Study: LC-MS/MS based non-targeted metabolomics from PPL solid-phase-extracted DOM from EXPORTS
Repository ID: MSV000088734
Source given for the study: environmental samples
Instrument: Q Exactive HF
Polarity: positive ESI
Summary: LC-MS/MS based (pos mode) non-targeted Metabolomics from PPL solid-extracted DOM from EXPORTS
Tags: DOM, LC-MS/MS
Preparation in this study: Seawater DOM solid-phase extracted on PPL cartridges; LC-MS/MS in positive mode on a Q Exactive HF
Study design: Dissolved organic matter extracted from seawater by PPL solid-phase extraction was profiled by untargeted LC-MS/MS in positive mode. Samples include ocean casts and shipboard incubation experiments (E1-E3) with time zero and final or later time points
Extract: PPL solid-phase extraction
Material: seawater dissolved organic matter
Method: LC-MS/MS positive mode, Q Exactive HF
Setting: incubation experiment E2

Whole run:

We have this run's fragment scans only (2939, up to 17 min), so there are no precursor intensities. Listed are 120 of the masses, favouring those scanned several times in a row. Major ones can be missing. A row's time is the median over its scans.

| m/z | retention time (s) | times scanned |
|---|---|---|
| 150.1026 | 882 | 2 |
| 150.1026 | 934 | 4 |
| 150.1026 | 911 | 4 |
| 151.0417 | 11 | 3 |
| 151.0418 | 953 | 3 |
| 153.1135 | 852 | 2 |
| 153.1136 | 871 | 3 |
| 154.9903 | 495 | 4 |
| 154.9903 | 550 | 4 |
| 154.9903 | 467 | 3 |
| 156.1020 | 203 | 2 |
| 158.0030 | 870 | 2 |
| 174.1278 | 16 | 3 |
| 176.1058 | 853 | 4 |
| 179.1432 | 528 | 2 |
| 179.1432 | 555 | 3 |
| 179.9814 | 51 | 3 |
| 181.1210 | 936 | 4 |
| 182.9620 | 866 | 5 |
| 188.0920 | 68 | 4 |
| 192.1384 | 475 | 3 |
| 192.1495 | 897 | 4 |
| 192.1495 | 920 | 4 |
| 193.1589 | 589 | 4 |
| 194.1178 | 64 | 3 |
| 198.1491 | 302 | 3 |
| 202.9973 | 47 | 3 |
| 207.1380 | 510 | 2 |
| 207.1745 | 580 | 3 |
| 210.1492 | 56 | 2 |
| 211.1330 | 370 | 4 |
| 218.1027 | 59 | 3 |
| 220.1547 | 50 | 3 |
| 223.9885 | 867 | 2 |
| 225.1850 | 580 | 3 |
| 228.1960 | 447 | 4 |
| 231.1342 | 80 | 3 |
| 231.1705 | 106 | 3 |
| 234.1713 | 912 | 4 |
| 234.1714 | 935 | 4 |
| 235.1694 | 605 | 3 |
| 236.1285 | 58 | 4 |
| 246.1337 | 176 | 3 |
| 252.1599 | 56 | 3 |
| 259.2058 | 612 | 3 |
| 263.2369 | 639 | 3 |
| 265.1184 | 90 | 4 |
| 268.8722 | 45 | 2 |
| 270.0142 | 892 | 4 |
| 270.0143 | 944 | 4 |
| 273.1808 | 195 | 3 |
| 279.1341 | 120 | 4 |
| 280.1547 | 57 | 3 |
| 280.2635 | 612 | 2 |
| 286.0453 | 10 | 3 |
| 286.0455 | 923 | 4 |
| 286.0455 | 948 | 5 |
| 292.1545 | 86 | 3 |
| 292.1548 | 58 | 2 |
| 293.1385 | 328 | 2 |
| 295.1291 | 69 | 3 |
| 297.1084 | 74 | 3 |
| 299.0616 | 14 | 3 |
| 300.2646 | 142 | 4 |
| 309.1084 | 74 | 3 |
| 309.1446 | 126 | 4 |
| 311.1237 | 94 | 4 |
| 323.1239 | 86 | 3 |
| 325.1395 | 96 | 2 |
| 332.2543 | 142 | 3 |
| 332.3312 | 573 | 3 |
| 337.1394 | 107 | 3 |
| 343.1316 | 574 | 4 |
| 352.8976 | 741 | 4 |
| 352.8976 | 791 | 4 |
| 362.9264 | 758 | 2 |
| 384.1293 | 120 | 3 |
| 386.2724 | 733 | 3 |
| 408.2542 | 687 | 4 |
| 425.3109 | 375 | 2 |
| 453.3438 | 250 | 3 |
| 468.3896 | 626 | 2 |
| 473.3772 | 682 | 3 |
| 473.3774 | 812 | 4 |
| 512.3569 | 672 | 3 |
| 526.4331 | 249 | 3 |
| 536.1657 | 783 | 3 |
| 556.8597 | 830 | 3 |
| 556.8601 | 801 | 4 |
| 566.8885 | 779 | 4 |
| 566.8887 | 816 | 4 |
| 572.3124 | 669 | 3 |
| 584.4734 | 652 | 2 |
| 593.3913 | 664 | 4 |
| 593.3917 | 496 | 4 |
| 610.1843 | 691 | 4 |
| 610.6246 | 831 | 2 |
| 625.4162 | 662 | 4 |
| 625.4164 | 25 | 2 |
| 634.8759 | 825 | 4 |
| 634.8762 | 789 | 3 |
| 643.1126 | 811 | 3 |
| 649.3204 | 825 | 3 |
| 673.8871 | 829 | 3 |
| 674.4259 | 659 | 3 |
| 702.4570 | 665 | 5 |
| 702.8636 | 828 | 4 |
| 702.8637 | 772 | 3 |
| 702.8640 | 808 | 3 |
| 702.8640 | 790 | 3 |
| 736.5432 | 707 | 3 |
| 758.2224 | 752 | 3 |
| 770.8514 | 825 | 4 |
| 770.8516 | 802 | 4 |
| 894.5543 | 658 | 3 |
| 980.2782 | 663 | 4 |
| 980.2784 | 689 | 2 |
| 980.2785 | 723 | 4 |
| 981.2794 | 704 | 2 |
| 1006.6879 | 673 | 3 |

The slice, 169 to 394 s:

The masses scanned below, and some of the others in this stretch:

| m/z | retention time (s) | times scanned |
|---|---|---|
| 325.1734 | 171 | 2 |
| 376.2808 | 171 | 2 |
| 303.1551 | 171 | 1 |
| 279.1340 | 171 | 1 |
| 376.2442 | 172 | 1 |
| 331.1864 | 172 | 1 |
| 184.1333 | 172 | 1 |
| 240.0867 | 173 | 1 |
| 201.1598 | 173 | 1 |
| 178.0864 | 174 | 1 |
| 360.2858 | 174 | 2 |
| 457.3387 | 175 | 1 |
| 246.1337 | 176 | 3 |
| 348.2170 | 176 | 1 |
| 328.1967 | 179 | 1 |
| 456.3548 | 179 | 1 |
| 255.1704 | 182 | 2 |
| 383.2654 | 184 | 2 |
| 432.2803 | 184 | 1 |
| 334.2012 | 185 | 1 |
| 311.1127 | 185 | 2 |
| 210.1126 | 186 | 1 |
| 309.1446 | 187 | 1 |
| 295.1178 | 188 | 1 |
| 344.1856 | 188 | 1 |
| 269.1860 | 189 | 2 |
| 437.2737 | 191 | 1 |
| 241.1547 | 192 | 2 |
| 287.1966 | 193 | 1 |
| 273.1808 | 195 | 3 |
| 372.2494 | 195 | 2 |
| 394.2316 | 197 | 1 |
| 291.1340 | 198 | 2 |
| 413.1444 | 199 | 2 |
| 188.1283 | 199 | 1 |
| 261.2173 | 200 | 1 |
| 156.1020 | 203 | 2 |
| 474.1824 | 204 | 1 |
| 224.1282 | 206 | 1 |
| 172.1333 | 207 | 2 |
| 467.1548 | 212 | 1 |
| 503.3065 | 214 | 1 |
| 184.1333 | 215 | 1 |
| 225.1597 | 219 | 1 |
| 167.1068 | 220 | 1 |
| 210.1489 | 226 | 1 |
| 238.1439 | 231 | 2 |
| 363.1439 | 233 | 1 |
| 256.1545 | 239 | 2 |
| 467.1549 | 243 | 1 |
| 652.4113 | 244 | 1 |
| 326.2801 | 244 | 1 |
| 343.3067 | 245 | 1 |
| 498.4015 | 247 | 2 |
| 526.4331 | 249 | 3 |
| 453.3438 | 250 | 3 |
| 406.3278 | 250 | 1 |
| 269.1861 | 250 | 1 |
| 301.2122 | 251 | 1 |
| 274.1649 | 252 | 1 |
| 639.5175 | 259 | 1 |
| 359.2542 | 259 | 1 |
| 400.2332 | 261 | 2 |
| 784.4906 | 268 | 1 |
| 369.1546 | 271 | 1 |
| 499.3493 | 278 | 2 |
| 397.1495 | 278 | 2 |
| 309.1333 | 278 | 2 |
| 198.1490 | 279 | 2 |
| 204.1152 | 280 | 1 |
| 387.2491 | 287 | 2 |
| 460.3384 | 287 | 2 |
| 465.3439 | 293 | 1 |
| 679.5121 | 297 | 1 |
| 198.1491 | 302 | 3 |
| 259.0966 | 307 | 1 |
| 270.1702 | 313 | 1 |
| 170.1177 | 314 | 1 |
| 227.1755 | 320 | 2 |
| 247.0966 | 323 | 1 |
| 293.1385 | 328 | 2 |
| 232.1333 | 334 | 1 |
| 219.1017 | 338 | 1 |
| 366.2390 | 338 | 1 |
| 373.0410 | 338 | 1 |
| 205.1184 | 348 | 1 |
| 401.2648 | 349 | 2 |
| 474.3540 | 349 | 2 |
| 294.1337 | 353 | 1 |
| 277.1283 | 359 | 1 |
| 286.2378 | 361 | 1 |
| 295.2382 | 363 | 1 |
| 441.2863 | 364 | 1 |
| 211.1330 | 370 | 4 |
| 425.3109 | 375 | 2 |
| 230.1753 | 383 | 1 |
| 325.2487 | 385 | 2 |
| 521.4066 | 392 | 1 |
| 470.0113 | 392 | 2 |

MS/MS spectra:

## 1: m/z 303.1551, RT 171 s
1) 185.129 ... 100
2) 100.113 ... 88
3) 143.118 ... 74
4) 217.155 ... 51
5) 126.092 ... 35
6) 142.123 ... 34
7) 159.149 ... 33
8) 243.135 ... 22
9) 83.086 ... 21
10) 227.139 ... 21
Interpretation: Ion formula probably C13H23N2O6+. This spectrum alone may not be enough to confirm it. Confidence 0.69.
Assigned peaks:
83.086 = C6H11+
100.113 = C6H14N+
126.092 = C7H12NO+
142.123 = C8H16NO+
143.118 = C7H15N2O+
159.149 = C8H19N2O+
185.129 = C9H17N2O2+
217.155 = C10H21N2O3+ (loss of C3H2O3)
227.139 = C11H19N2O3+ (loss of C2H4O3)
243.135 = C11H19N2O4+ (loss of C2H4O2)

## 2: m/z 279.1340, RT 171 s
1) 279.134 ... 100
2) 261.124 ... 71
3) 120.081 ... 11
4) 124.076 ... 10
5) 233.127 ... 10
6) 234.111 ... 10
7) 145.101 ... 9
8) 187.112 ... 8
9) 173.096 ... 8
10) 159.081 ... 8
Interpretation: Likely formula C14H18N2O4 ([M+H]+, ion C14H19N2O4+). Confidence 0.72.
Assigned peaks:
120.081 = C8H10N+
124.076 = C7H10NO+
145.101 = C11H13+
159.081 = C11H11O+
173.096 = C12H13O+
187.112 = C13H15O+ (loss of CH4N2O3)
261.124 = C14H17N2O3+ (loss of H2O)
279.134 = precursor

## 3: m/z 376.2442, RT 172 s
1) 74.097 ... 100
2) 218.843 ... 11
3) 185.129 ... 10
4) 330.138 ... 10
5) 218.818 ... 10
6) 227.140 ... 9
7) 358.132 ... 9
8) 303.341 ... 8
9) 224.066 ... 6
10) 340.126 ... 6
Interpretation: Ion formula probably C17H34N3O6+. Another ion of the same compound would help confirm this. Confidence 0.89.
Assigned peaks:
74.097 = C4H12N+
185.129 = C9H17N2O2+
227.140 = C11H19N2O3+

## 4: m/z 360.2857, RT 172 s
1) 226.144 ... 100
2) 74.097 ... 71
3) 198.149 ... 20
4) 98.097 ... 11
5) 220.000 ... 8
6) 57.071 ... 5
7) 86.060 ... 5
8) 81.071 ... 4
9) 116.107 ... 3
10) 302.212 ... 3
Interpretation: Small ions: 98.097 C6H12N+, 86.060 C4H8NO+, 74.097 C4H12N+. Formula candidates: C18H38N3O4+ 0.10.

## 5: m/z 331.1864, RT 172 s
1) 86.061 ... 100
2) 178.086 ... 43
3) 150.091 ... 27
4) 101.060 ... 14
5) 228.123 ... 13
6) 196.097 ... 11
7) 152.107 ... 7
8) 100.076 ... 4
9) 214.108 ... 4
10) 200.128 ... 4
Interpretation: Likely formula C15H26N2O6 ([M+H]+, ion C15H27N2O6+). Confidence 0.99. Likely class: Carboxylic acids and derivatives.
Ranked candidates for C15H26N2O6 [M+H]+:
O=C(O)CCCNC(=O)CCCCCC(=O)NCCCC(=O)O, p=10%
not listed, p=90%
Assigned peaks:
86.061 = C4H8NO+
100.076 = C5H10NO+
101.060 = C5H9O2+
150.091 = C9H12NO+
152.107 = C9H14NO+
178.086 = C10H12NO2+
196.097 = C10H14NO3+
228.123 = C11H18NO4+

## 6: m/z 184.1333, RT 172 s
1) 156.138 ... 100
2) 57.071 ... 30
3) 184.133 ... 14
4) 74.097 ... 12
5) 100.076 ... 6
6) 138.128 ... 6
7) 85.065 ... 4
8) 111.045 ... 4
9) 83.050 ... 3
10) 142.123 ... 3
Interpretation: Composition C10H18NO2+; not identified further. Confidence 1.00.
Assigned peaks:
57.071 = C4H9+
74.097 = C4H12N+
85.065 = C5H9O+ (loss of C5H9NO)
100.076 = C5H10NO+ (loss of C5H8O)
138.128 = C9H16N+ (loss of CH2O2)
156.138 = C9H18NO+ (loss of CO)
184.133 = precursor

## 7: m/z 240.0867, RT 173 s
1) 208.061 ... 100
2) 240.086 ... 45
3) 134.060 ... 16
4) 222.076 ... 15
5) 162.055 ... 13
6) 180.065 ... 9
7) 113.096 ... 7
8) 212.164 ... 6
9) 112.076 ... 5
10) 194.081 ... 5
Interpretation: Likely formula C11H13NO5 ([M+H]+, ion C11H14NO5+). Confidence 0.94.
Assigned peaks:
112.076 = C6H10NO+
134.060 = C8H8NO+
162.055 = C9H8NO2+ (loss of C2H6O3)
194.081 = C10H12NO3+ (loss of CH2O2)
208.061 = C10H10NO4+ (loss of CH4O)
222.076 = C11H12NO4+ (loss of H2O)
240.086 = precursor

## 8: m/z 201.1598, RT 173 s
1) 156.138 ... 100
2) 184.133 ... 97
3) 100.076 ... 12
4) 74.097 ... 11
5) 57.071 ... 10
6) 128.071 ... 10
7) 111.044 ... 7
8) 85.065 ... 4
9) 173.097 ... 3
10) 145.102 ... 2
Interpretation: Composition C10H21N2O2+; not identified further. Confidence 1.00. Likely class: Fatty Acyls.
Assigned peaks:
57.071 = C4H9+
74.097 = C4H12N+
85.065 = C5H9O+
100.076 = C5H10NO+
128.071 = C6H10NO2+ (loss of C4H11N)
156.138 = C9H18NO+ (loss of CH3NO)
184.133 = C10H18NO2+ (loss of NH3)

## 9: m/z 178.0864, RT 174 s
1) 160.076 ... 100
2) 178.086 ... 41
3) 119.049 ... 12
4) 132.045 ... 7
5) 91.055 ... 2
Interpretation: Composition C10H12NO2+; not identified further. Confidence 1.00.
Assigned peaks:
119.049 = C8H7O+ (loss of C2H5NO)
132.045 = C8H6NO+ (loss of C2H6O)
160.076 = C10H10NO+ (loss of H2O)
178.086 = precursor

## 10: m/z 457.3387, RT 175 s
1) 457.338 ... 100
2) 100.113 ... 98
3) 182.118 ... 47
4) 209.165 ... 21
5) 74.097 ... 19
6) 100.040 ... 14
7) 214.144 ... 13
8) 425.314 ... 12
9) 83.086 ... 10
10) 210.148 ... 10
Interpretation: Likely formula C23H44N4O5 ([M+H]+, ion C23H45N4O5+). Confidence 0.98. Likely class: Carboxylic acids and derivatives.
Ranked candidates for C23H44N4O5 [M+H]+:
COC(=O)CCC(=O)NCCCCCCNC(=O)CCCCC(=O)NCCCCCCN (in silico), p=16%
not listed, p=84%
Assigned peaks:
74.097 = C4H12N+
83.086 = C6H11+
100.040 = C4H6NO2+
100.113 = C6H14N+
182.118 = C10H16NO2+
209.165 = C12H21N2O+
214.144 = C11H20NO3+
425.314 = C22H41N4O4+ (loss of CH4O)
457.338 = precursor

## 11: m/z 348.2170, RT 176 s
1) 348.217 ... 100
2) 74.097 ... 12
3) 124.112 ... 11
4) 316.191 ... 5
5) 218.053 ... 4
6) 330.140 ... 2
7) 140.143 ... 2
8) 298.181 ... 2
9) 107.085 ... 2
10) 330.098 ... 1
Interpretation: Composition C20H30NO4+; not identified further. Confidence 1.00.
Assigned peaks:
74.097 = C4H12N+
107.085 = C8H11+
124.112 = C8H14N+
140.143 = C9H18N+
298.181 = C19H24NO2+
316.191 = C19H26NO3+ (loss of CH4O)
348.217 = precursor

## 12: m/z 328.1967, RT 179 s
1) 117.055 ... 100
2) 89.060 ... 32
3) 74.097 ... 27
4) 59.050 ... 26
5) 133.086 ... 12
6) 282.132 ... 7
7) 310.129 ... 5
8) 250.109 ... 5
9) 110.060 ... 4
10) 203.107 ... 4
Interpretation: Composition C13H30NO8+; not identified further. Confidence 1.00. Likely class: Carboxylic acids and derivatives.
Assigned peaks:
59.050 = C3H7O+
89.060 = C4H9O2+
117.055 = C5H9O3+
133.086 = C6H13O3+

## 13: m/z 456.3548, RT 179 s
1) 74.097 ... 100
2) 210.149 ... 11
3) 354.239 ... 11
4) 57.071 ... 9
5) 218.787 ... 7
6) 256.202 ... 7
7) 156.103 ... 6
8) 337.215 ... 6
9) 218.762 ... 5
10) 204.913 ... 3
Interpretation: Small ions: 156.103 C8H14NO2+, 74.097 C4H12N+.

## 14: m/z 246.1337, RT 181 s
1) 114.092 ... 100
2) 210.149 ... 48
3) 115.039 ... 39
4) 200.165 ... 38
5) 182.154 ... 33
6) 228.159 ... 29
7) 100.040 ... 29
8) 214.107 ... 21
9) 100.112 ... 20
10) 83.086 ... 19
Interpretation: Likely formula C11H19NO5 ([M+H]+, ion C11H20NO5+). Confidence 1.00.
Assigned peaks:
83.086 = C6H11+
100.040 = C4H6NO2+
100.112 = C6H14N+
114.092 = C6H12NO+
115.039 = C5H7O3+

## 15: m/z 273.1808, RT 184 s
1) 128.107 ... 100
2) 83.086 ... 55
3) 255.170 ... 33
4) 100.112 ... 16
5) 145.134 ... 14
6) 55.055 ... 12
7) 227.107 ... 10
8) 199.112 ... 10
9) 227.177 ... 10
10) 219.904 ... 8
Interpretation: Likely formula C13H24N2O4 ([M+H]+, ion C13H25N2O4+). Confidence 0.93.
Assigned peaks:
55.055 = C4H7+
83.086 = C6H11+
100.112 = C6H14N+
128.107 = C7H14NO+
145.134 = C7H17N2O+
227.177 = C12H23N2O2+ (loss of CH2O2)

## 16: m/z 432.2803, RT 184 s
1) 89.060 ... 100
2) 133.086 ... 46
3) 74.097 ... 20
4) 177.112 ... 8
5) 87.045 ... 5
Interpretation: Composition C18H42NO10+; not identified further. Confidence 1.00. Likely class: Organooxygen compounds.
Assigned peaks:
87.045 = C4H7O2+
89.060 = C4H9O2+
133.086 = C6H13O3+
177.112 = C8H17O4+

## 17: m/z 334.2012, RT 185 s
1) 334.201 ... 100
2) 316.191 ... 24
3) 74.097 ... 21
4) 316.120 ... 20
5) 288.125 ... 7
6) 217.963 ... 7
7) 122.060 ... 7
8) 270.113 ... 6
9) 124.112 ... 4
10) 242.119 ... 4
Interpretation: Composition C19H28NO4+; not identified further. Confidence 0.94.
Ranked candidates for C19H27NO4 [M+H]+:
Drotebanol, COc1ccc2c(c1OC)C13CCN(C)C(C2)C1(O)CCC(O)C3, p=32%
not listed, p=68%
Assigned peaks:
74.097 = C4H12N+
122.060 = C7H8NO+
124.112 = C8H14N+
316.191 = C19H26NO3+ (loss of H2O)
334.201 = precursor

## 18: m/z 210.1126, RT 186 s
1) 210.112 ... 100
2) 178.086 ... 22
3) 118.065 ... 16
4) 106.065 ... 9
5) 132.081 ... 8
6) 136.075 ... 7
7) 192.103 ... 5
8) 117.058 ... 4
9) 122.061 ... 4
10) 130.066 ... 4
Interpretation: Likely formula C11H15NO3 ([M+H]+, ion C11H16NO3+). Confidence 0.73.
Ranked candidates for C11H15NO3 [M+H]+:
methyl 5-(1-oxidopyridin-1-ium-3-yl)pentanoate, COC(=O)CCCCc1ccc[n+]([O-])c1, p=30%
not listed, p=70%
Assigned peaks:
106.065 = C7H8N+
117.058 = C8H7N+•
118.065 = C8H8N+ (loss of C3H8O3)
122.061 = C7H8NO+ (loss of C4H8O2)
130.066 = C9H8N+
132.081 = C9H10N+ (loss of C2H6O3)
136.075 = C8H10NO+ (loss of C3H6O2)
178.086 = C10H12NO2+ (loss of CH4O)
192.103 = C11H14NO2+ (loss of H2O)
210.112 = precursor

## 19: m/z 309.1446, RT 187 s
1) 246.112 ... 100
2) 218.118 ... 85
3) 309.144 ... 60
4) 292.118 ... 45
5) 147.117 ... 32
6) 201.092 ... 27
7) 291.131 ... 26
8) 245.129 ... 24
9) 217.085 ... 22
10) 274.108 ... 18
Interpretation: Composition C15H21N2O5+; not identified further. Confidence 0.99.
Assigned peaks:
147.117 = C11H15+
201.092 = C13H13O2+
218.118 = C13H16NO2+ (loss of C2H5NO3)
245.129 = C14H17N2O2+ (loss of CH2O2 + H2O)
246.112 = C14H16NO3+ (loss of CH5NO2)
274.108 = C15H16NO4+ (loss of H2O + NH3)
309.144 = precursor

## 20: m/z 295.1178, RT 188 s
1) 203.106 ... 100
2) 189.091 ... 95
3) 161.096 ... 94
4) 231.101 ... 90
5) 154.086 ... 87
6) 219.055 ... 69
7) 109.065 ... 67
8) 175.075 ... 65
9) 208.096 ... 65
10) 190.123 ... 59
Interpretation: Likely formula C15H18O6 ([M+H]+, ion C15H19O6+). Confidence 0.93.
Assigned peaks:
109.065 = C7H9O+
161.096 = C11H13O+
175.075 = C11H11O2+
189.091 = C12H13O2+
203.106 = C13H15O2+ (loss of C2H4O4)

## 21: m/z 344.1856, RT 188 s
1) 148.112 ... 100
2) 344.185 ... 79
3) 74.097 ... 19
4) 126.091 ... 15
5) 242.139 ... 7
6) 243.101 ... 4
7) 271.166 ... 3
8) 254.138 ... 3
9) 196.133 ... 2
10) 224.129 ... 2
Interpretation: Composition C20H26NO4+; not identified further. Confidence 1.00.
Assigned peaks:
74.097 = C4H12N+
126.091 = C7H12NO+
148.112 = C10H14N+
242.139 = C12H20NO4+
344.185 = precursor

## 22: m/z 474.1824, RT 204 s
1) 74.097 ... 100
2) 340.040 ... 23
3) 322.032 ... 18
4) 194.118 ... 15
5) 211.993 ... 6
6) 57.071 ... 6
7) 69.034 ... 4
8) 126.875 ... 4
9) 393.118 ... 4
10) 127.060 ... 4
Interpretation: Small ions: 74.097 C4H12N+, 57.071 C4H9+.

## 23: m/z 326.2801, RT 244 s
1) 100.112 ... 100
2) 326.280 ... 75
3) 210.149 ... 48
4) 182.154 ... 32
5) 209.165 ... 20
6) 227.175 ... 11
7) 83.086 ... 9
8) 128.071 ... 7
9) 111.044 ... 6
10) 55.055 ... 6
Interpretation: Likely formula C18H35N3O2 ([M+H]+, ion C18H36N3O2+). Confidence 0.82.
Ranked candidates for C18H35N3O2 [M+H]+:
C=CCCCCNC(=O)CCCCC(=O)NCCCCCCN (in silico), p=13%
not listed, p=87%
Assigned peaks:
55.055 = C4H7+
83.086 = C6H11+
100.112 = C6H14N+
111.044 = C6H7O2+
128.071 = C6H10NO2+
182.154 = C11H20NO+
209.165 = C12H21N2O+
210.149 = C12H20NO2+
227.175 = C12H23N2O2+ (loss of C6H13N)
326.280 = precursor

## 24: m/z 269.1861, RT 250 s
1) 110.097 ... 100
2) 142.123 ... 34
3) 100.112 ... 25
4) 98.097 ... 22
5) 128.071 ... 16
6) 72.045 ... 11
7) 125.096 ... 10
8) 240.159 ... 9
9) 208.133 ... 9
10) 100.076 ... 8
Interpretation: Composition C14H25N2O3+; not identified further. Another ion of the same compound would help confirm this. Confidence 0.92.
Assigned peaks:
72.045 = C3H6NO+
98.097 = C6H12N+
100.076 = C5H10NO+
100.112 = C6H14N+
110.097 = C7H12N+
125.096 = C8H13O+
128.071 = C6H10NO2+
142.123 = C8H16NO+
208.133 = C12H18NO2+ (loss of C2H7NO)
240.159 = C13H22NO3+ (loss of CH3N)

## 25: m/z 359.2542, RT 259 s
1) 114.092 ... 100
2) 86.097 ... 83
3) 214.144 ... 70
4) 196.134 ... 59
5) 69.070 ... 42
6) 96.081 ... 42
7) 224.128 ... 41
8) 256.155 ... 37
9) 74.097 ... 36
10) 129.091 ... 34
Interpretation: Likely formula C18H34N2O5 ([M+H]+, ion C18H35N2O5+). Confidence 0.90.
Assigned peaks:
69.070 = C5H9+
74.097 = C4H12N+
86.097 = C5H12N+
96.081 = C6H10N+
114.092 = C6H12NO+
129.091 = C7H13O2+
196.134 = C11H18NO2+
214.144 = C11H20NO3+
256.155 = C13H22NO4+

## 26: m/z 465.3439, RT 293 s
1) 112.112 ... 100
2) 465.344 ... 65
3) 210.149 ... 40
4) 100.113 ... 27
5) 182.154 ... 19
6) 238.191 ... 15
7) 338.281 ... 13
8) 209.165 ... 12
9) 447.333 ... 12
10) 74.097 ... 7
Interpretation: Composition C25H45N4O4+; not identified further. Confidence 0.97.
Assigned peaks:
74.097 = C4H12N+
100.113 = C6H14N+
112.112 = C7H14N+
182.154 = C11H20NO+
209.165 = C12H21N2O+
210.149 = C12H20NO2+
238.191 = C13H24N3O+
338.281 = C19H36N3O2+
465.344 = precursor

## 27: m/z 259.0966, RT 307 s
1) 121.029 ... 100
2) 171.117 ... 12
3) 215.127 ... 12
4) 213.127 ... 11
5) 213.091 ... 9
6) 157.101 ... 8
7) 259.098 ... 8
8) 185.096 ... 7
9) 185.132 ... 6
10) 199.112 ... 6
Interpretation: Composition C15H15O4+; not identified further. Confidence 1.00.
Assigned peaks:
121.029 = C7H5O2+
157.101 = C12H13+
171.117 = C13H15+ (loss of C2O4)
185.096 = C13H13O+ (loss of C2H2O3)
213.091 = C14H13O2+ (loss of CH2O2)
259.098 = precursor

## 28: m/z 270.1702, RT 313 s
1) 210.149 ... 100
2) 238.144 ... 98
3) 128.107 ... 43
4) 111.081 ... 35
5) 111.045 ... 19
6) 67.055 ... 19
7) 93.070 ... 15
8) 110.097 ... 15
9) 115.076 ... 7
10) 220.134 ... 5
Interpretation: Likely formula C14H23NO4 ([M+H]+, ion C14H24NO4+). Confidence 0.76.
Assigned peaks:
67.055 = C5H7+
93.070 = C7H9+
110.097 = C7H12N+
111.045 = C6H7O2+
111.081 = C7H11O+
115.076 = C6H11O2+
128.107 = C7H14NO+
210.149 = C12H20NO2+ (loss of C2H4O2)
220.134 = C13H18NO2+
238.144 = C13H20NO3+ (loss of CH4O)

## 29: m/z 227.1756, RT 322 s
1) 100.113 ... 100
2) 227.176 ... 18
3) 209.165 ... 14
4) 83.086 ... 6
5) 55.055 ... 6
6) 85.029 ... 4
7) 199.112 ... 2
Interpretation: Tentatively 1,8-diazacyclotetradecane-2,7-dione, O=C1CCCCC(=O)NCCCCCCN1 (C12H22N2O2, [M+H]+). Confidence 0.62.
Ranked candidates for C12H22N2O2 [M+H]+:
1,8-diazacyclotetradecane-2,7-dione, O=C1CCCCC(=O)NCCCCCCN1, p=62%
not listed, p=38%
Assigned peaks:
55.055 = C4H7+
83.086 = C6H11+
85.029 = C4H5O2+
100.113 = C6H14N+
209.165 = C12H21N2O+ (loss of H2O)
227.176 = precursor

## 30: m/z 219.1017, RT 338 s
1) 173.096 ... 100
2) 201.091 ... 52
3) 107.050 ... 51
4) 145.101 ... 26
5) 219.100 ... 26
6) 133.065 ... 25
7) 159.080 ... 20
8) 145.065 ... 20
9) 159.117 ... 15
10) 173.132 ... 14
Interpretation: Composition C13H15O3+; not identified further. Confidence 1.00.
Assigned peaks:
107.050 = C7H7O+
133.065 = C9H9O+ (loss of C4H6O2)
145.065 = C10H9O+ (loss of C3H6O2)
145.101 = C11H13+ (loss of C2H2O3)
159.080 = C11H11O+ (loss of C2H4O2)
173.096 = C12H13O+ (loss of CH2O2)
201.091 = C13H13O2+ (loss of H2O)
219.100 = precursor

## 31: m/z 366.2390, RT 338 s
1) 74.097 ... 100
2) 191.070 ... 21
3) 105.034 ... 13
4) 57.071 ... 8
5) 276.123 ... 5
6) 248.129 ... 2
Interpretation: Ion formula probably C19H32N3O4+. Another ion of the same compound would help confirm this. Confidence 0.62.
Assigned peaks:
57.071 = C4H9+
74.097 = C4H12N+
105.034 = C7H5O+
191.070 = C11H11O3+

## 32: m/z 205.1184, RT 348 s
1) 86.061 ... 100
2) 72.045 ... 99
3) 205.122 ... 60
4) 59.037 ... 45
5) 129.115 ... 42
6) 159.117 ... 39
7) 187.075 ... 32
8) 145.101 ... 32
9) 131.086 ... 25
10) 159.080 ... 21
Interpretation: Small ions: 86.061 C4H8NO+, 72.045 C3H6NO+.

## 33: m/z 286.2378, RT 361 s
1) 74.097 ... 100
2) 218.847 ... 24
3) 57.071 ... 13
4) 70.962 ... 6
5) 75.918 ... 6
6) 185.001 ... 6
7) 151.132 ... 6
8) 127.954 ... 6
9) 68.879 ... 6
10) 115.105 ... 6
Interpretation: Composition C16H32NO3+; not identified further. Confidence 0.92.
Assigned peaks:
57.071 = C4H9+
74.097 = C4H12N+

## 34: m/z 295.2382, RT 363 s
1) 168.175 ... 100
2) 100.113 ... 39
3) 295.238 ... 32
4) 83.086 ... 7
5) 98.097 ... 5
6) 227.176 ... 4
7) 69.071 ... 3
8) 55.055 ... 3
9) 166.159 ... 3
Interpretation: Composition C17H31N2O2+; not identified further. Confidence 0.97.
Assigned peaks:
83.086 = C6H11+
98.097 = C6H12N+
100.113 = C6H14N+
168.175 = C11H22N+
227.176 = C12H23N2O2+ (loss of C5H8)
295.238 = precursor

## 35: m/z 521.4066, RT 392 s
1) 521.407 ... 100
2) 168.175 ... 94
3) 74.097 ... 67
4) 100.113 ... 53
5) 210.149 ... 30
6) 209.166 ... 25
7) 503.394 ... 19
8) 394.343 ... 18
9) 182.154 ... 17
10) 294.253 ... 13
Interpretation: Likely formula C29H52N4O4 ([M+H]+, ion C29H53N4O4+). Confidence 0.83.
Assigned peaks:
74.097 = C4H12N+
100.113 = C6H14N+
168.175 = C11H22N+
182.154 = C11H20NO+
209.166 = C12H21N2O+
210.149 = C12H20NO2+
521.407 = precursor

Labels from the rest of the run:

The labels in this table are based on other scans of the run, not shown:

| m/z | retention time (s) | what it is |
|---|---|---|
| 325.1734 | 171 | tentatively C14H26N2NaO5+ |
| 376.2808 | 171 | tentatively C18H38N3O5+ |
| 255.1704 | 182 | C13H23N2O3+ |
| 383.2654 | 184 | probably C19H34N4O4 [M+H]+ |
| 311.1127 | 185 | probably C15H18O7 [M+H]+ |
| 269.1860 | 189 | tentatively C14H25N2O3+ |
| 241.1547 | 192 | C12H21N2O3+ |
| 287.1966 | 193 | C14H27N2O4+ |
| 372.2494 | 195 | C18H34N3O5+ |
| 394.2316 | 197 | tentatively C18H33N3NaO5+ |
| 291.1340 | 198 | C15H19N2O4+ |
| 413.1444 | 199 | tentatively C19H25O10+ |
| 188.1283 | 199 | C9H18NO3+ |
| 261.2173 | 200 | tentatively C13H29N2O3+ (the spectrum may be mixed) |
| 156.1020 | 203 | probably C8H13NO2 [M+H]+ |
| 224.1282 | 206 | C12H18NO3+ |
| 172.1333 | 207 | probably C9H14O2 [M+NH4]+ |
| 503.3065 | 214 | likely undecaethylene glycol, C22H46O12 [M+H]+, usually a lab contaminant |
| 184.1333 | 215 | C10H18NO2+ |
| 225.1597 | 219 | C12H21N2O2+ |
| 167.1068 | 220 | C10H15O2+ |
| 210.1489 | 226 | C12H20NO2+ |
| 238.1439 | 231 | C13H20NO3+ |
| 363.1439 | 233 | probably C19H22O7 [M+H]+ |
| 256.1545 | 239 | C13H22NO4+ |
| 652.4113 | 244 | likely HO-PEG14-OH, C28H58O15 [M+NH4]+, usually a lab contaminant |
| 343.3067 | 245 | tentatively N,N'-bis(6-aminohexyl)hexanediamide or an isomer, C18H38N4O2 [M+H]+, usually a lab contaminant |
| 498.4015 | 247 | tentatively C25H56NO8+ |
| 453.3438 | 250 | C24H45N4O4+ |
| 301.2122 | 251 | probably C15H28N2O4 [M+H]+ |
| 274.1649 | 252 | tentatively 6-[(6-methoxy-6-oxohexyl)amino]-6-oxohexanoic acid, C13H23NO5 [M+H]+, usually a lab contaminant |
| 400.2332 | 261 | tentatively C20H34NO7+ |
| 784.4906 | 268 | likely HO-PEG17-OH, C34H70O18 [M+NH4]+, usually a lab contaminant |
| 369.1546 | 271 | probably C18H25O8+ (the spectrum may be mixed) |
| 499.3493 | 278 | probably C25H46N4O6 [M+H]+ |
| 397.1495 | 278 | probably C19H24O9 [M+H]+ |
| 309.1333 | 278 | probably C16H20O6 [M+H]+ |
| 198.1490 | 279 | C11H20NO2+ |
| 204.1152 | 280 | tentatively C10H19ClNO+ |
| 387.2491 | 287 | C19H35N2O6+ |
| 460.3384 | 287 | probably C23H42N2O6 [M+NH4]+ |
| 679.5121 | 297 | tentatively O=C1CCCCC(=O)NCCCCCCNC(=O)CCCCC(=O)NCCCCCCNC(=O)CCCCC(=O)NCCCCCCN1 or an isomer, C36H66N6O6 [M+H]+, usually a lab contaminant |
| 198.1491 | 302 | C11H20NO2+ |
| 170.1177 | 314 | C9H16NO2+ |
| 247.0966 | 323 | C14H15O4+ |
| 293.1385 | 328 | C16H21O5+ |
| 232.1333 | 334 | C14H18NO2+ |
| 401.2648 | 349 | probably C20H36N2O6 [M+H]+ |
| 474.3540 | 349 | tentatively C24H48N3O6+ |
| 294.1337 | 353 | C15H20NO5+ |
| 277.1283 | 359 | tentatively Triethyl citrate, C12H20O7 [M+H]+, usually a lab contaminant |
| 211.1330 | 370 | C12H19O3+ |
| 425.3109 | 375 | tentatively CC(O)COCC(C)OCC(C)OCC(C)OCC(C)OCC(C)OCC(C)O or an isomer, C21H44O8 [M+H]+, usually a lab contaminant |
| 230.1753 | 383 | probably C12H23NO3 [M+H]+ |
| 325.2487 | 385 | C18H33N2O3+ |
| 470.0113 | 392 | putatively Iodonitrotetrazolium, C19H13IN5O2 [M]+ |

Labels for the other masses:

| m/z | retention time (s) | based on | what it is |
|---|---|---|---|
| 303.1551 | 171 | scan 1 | tentatively C13H23N2O6+ |
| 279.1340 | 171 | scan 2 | probably C14H18N2O4 [M+H]+ |
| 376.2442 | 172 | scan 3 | tentatively C17H34N3O6+ |
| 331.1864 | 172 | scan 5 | probably C15H26N2O6 [M+H]+ |
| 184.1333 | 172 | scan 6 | C10H18NO2+ |
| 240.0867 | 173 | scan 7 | probably C11H13NO5 [M+H]+ |
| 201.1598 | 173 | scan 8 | C10H21N2O2+ |
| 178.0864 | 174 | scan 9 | C10H12NO2+ |
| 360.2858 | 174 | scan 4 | unlabelled |
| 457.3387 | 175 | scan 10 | probably C23H44N4O5 [M+H]+ |
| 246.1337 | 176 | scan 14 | probably C11H19NO5 [M+H]+ |
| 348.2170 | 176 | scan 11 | C20H30NO4+ |
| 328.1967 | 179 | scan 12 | C13H30NO8+ |
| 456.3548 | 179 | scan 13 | unlabelled |
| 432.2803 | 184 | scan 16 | C18H42NO10+ |
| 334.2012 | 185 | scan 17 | C19H28NO4+ |
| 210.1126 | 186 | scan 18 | probably C11H15NO3 [M+H]+ |
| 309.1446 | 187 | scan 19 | C15H21N2O5+ |
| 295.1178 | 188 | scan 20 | probably C15H18O6 [M+H]+ |
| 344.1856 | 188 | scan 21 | C20H26NO4+ |
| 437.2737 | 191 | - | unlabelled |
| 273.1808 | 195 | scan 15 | probably C13H24N2O4 [M+H]+ |
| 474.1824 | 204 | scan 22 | unlabelled |
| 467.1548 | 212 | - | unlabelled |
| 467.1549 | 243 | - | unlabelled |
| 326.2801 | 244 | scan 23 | probably C18H35N3O2 [M+H]+ |
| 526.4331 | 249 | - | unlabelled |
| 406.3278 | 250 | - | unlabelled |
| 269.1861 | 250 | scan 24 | probably C14H25N2O3+ |
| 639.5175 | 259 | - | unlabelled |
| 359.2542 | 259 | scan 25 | probably C18H34N2O5 [M+H]+ |
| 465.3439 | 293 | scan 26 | C25H45N4O4+ |
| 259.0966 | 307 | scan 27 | C15H15O4+ |
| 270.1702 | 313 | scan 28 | probably C14H23NO4 [M+H]+ |
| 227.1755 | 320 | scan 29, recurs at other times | tentatively 1,8-diazacyclotetradecane-2,7-dione, C12H22N2O2 [M+H]+, usually a lab contaminant (perhaps background, or a peak's tail) |
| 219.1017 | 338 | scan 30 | C13H15O3+ |
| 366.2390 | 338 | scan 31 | tentatively C19H32N3O4+ |
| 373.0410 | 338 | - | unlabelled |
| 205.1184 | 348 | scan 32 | unlabelled |
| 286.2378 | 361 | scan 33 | C16H32NO3+ |
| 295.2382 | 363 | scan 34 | C17H31N2O2+ |
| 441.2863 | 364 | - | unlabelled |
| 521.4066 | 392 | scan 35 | probably C29H52N4O4 [M+H]+ |